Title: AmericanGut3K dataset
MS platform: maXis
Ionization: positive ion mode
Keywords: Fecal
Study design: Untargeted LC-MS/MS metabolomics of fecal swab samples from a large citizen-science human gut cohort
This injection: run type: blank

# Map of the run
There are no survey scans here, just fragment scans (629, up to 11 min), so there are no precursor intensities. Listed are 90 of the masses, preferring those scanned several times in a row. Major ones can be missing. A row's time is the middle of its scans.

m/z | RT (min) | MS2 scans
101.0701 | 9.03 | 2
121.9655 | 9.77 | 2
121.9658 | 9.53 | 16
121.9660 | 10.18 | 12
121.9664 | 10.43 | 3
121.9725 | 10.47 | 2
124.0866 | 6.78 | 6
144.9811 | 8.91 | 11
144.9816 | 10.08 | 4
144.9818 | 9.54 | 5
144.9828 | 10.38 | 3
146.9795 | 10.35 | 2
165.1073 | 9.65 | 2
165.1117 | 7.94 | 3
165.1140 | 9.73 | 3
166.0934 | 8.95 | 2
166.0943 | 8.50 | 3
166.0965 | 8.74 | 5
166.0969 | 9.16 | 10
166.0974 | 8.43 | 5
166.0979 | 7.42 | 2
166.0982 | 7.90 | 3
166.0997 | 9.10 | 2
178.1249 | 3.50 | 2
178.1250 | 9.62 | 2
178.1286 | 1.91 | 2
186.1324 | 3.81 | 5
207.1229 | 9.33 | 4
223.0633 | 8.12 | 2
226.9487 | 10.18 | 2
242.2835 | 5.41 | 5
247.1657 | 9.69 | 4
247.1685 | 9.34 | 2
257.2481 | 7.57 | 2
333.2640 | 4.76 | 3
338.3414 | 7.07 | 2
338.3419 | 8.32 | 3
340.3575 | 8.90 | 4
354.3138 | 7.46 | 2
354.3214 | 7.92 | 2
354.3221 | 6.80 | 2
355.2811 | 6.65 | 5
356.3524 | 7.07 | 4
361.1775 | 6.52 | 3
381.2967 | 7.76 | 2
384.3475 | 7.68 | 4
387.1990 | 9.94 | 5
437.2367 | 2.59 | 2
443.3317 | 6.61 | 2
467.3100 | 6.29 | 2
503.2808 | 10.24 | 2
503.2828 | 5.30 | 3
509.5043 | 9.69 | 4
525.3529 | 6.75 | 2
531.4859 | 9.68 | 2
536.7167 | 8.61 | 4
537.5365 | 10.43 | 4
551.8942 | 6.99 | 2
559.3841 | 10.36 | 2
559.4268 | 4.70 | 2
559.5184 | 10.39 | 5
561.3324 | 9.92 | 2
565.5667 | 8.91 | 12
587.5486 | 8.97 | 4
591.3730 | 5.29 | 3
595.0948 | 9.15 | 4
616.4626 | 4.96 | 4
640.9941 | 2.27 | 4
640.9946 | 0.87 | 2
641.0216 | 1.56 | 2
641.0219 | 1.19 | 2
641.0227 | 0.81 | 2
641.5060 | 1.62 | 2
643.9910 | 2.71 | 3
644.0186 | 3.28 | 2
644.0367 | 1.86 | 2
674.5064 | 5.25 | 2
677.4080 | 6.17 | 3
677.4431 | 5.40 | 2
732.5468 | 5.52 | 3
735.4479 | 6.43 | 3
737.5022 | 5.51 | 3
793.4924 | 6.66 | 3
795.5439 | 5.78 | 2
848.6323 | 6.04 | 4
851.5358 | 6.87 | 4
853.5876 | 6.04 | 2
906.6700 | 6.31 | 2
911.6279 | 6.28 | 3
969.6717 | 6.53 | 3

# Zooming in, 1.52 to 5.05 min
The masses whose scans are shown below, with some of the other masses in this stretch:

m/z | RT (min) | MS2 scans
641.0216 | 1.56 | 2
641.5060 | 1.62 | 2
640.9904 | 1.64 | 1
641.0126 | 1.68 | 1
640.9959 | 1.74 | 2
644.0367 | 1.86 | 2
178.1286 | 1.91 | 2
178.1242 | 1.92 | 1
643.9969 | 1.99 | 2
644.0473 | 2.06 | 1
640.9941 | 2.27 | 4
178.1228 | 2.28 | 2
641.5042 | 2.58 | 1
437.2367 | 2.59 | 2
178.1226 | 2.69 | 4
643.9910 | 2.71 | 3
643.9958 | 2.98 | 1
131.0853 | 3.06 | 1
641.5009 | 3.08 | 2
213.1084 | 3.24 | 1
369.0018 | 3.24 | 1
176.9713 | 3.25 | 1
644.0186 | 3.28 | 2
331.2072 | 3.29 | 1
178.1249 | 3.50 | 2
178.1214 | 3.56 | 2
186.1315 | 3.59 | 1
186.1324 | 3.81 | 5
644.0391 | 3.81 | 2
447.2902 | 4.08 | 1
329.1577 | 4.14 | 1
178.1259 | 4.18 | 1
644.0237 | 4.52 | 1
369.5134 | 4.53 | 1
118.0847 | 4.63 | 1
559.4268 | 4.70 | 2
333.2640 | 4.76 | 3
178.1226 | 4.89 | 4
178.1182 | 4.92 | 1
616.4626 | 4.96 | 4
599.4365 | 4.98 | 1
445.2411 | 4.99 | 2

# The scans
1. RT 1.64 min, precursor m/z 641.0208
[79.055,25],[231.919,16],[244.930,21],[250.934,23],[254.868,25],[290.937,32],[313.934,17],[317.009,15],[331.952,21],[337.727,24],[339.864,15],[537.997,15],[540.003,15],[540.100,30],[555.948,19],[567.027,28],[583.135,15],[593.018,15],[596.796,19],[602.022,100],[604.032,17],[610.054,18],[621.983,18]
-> Losses from the precursor: CH4S to 593.018. Low-mass fragments fit 79.055 C6H7+.

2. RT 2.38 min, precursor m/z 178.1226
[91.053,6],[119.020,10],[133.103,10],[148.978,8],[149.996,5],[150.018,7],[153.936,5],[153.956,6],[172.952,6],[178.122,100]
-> Tentative composition C11H16NO+.

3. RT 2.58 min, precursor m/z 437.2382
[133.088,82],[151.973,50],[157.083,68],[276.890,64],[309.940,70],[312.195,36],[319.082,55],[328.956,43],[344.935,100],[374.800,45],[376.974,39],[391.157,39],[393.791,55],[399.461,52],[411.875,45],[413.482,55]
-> Tentative composition C18H38NaO10+. This ion alone may not settle the call.

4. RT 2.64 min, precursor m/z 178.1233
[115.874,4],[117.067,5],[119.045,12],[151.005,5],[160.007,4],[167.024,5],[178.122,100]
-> The ion is C11H16NO+. This scan alone may not settle the call.

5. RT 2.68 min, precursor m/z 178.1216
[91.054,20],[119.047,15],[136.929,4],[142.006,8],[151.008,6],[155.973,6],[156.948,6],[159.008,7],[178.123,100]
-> Tentative composition C11H16NO+.

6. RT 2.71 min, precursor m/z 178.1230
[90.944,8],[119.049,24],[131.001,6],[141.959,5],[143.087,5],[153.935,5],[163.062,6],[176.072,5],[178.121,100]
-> Tentative composition C11H16NO+.

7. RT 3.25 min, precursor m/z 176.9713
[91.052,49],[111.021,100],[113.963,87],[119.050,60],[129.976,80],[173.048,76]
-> Tentative composition CH7O6P2+. Some main peaks are unassigned, so the spectrum may be mixed.

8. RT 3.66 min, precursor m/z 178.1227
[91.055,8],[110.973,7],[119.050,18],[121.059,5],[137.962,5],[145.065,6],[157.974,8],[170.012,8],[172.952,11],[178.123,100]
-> The ion is C11H16NO+.

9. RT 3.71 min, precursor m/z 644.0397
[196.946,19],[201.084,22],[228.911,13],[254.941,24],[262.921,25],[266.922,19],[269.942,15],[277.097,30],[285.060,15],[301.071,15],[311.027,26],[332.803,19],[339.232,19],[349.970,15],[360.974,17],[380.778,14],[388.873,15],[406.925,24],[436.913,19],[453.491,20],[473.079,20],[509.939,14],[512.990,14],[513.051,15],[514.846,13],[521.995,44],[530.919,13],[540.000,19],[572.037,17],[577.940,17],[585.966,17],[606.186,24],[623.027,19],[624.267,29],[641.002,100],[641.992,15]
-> Tentative composition C23H25BrCl2N7O6+. This scan alone may not settle the call. (p = 0.56).
Peak assignments:
  530.919 = C16H10BrCl2N6O6+
  585.966 = C19H15BrCl2N7O6+ (loss of C4H10)

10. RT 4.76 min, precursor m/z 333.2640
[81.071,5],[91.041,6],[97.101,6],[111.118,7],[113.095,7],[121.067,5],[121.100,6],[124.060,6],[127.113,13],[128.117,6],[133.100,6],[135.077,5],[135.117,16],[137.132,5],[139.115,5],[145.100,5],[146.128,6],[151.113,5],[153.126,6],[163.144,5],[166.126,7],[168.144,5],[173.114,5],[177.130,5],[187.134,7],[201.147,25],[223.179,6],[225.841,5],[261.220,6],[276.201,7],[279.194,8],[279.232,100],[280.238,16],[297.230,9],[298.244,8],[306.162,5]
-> C18H37O5+; most likely C18H36O5 as [M+H]+. No structure assigned. (p = 0.81).
Peak assignments:
  97.101 = C7H13+
  121.100 = C9H13+
  133.100 = C10H13+
  135.117 = C10H15+
  137.132 = C10H17+
  153.126 = C10H17O+
  187.134 = C10H19O3+
  261.220 = C18H29O+
  279.232 = C18H31O2+ (loss of 3 H2O)

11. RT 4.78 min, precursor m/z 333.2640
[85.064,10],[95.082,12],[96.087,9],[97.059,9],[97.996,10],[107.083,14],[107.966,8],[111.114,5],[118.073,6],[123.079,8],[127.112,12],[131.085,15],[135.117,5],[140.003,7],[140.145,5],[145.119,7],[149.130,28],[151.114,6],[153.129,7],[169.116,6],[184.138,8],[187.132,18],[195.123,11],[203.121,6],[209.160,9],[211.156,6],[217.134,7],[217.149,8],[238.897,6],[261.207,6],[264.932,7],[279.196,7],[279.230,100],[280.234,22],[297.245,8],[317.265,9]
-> Tentative composition C18H37O5+. (p = 0.50). Likely class: Fatty Acyls.
Ranked candidates for C18H36O5 [M+H]+:
  Isophloionolic acid, O=C(O)CCCCCCCC(O)C(O)CCCCCCCCO, p=10%
  9,10,12-trihydroxyoctadecanoic acid, CCCCCCC(O)CC(O)C(O)CCCCCCCC(=O)O, p=4%
  9,10,13-trihydroxystearic acid, CCCCCC(O)CCC(O)C(O)CCCCCCCC(=O)O, p=4%
  not listed, p=82%
Peak assignments:
  85.064 = C5H9O+
  127.112 = C8H15O+
  131.085 = C10H11+
  135.117 = C10H15+
  187.132 = C10H19O3+
  195.123 = C8H19O5+
  279.230 = C18H31O2+ (loss of 3 H2O)

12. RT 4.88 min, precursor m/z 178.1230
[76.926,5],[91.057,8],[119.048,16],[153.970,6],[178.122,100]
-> The ion is C11H16NO+.

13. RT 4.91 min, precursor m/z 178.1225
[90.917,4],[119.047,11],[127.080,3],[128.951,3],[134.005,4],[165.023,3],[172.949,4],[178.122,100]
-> Tentative composition C11H16NO+.

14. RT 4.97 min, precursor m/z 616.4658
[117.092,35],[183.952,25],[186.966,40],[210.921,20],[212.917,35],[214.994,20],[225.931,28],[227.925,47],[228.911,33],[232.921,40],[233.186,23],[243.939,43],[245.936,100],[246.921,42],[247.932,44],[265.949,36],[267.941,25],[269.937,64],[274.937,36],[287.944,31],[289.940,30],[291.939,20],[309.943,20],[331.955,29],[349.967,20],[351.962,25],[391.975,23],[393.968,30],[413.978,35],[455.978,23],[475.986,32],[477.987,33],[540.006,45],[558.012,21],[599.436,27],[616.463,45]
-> Tentative composition C30H66NO11+. This scan alone may not settle the call. Some main peaks are unassigned, so the spectrum may be mixed.

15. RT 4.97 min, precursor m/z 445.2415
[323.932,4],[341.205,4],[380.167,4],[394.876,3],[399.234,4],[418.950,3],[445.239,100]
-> Tentative composition C20H38NaO9+. This scan alone may not settle the call.

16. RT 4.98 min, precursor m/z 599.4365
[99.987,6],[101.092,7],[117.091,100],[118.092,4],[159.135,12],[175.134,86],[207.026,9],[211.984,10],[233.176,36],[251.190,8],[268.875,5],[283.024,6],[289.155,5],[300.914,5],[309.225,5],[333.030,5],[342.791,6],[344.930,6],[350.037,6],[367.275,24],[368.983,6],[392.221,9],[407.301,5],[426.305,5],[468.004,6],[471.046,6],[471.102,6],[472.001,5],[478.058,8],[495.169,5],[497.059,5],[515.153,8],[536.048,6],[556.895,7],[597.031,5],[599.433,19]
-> [M+H]+ of C30H62O11; best candidate, uncertain: PPG (10), CC(O)COC(C)COC(C)COC(C)COC(C)COC(C)COC(C)COC(C)COC(C)COC(C)CO. (p = 0.60).
Ranked candidates for C30H62O11 [M+H]+:
  PPG (10), CC(O)COC(C)COC(C)COC(C)COC(C)COC(C)COC(C)COC(C)COC(C)COC(C)CO, p=60%
  CC(O)COC(C)COC(C)COC(C)COC(C)COCC(C)OCC(C)OCC(C)OCC(C)OCC(C)O, p=15%
  not listed, p=25%
Peak assignments:
  117.091 = C6H13O2+
  175.134 = C9H19O3+
  309.225 = C15H33O6+
  407.301 = C21H43O7+
  599.433 = C30H63O11+ precursor

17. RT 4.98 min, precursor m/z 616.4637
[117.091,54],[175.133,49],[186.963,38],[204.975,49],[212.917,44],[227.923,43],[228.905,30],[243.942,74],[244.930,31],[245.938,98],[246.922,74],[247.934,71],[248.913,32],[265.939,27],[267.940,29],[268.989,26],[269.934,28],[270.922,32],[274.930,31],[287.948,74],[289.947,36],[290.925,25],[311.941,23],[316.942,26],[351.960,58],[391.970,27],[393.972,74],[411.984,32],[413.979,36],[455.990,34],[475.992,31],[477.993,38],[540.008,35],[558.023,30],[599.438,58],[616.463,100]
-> Elutes with scan 16, and the two masses fit one molecule, C30H62O11, as [M+H]+ there and [M+NH4]+ here. So this ion is probably C30H66NO11+.

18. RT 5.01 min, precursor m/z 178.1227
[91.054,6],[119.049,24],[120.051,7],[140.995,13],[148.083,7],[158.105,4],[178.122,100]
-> The ion is C11H16NO+.

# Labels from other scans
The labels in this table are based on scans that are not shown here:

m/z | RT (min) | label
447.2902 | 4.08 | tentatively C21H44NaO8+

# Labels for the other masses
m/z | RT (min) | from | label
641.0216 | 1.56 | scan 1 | unknown
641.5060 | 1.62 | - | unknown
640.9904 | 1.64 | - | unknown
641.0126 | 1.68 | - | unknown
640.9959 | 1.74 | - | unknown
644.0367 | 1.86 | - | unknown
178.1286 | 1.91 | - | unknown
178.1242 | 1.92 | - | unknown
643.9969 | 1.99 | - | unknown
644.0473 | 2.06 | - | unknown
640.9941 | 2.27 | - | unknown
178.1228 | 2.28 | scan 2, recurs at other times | tentatively C11H16NO+ (perhaps background, or a peak's tail)
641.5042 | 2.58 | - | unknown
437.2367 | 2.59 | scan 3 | tentatively C18H38NaO10+
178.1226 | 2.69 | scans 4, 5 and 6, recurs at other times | probably C11H16NO+ (perhaps background, or a peak's tail)
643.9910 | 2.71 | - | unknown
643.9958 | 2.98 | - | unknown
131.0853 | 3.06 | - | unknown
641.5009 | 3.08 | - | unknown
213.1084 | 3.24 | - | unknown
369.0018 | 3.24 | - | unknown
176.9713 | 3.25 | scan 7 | tentatively CH7O6P2+ (the spectrum may be mixed)
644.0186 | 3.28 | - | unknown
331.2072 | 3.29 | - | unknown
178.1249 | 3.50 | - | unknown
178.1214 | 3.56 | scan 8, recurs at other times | probably C11H16NO+ (perhaps background, or a peak's tail)
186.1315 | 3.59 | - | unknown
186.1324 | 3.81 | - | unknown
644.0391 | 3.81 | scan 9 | tentatively C23H25BrCl2N7O6+
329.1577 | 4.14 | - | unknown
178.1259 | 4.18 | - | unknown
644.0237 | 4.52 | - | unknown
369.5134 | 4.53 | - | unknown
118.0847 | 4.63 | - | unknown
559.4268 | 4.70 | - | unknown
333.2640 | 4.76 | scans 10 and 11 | probably C18H36O5 [M+H]+
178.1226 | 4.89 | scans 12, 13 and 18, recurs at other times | probably C11H16NO+ (perhaps background, or a peak's tail)
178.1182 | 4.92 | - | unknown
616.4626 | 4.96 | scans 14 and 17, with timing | probably [M+NH4]+ of the molecule that gives 599.4365 (tentatively PPG (10)), usually a lab contaminant
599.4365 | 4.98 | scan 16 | tentatively PPG (10), C30H62O11 [M+H]+, usually a lab contaminant
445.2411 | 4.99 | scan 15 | tentatively C20H38NaO9+

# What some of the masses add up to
- At 4.98 min, 2 masses probably come from one molecule, tentatively PPG (10) (C30H62O11), usually a lab contaminant: 599.4365 [M+H]+ and 616.4626 [M+NH4]+.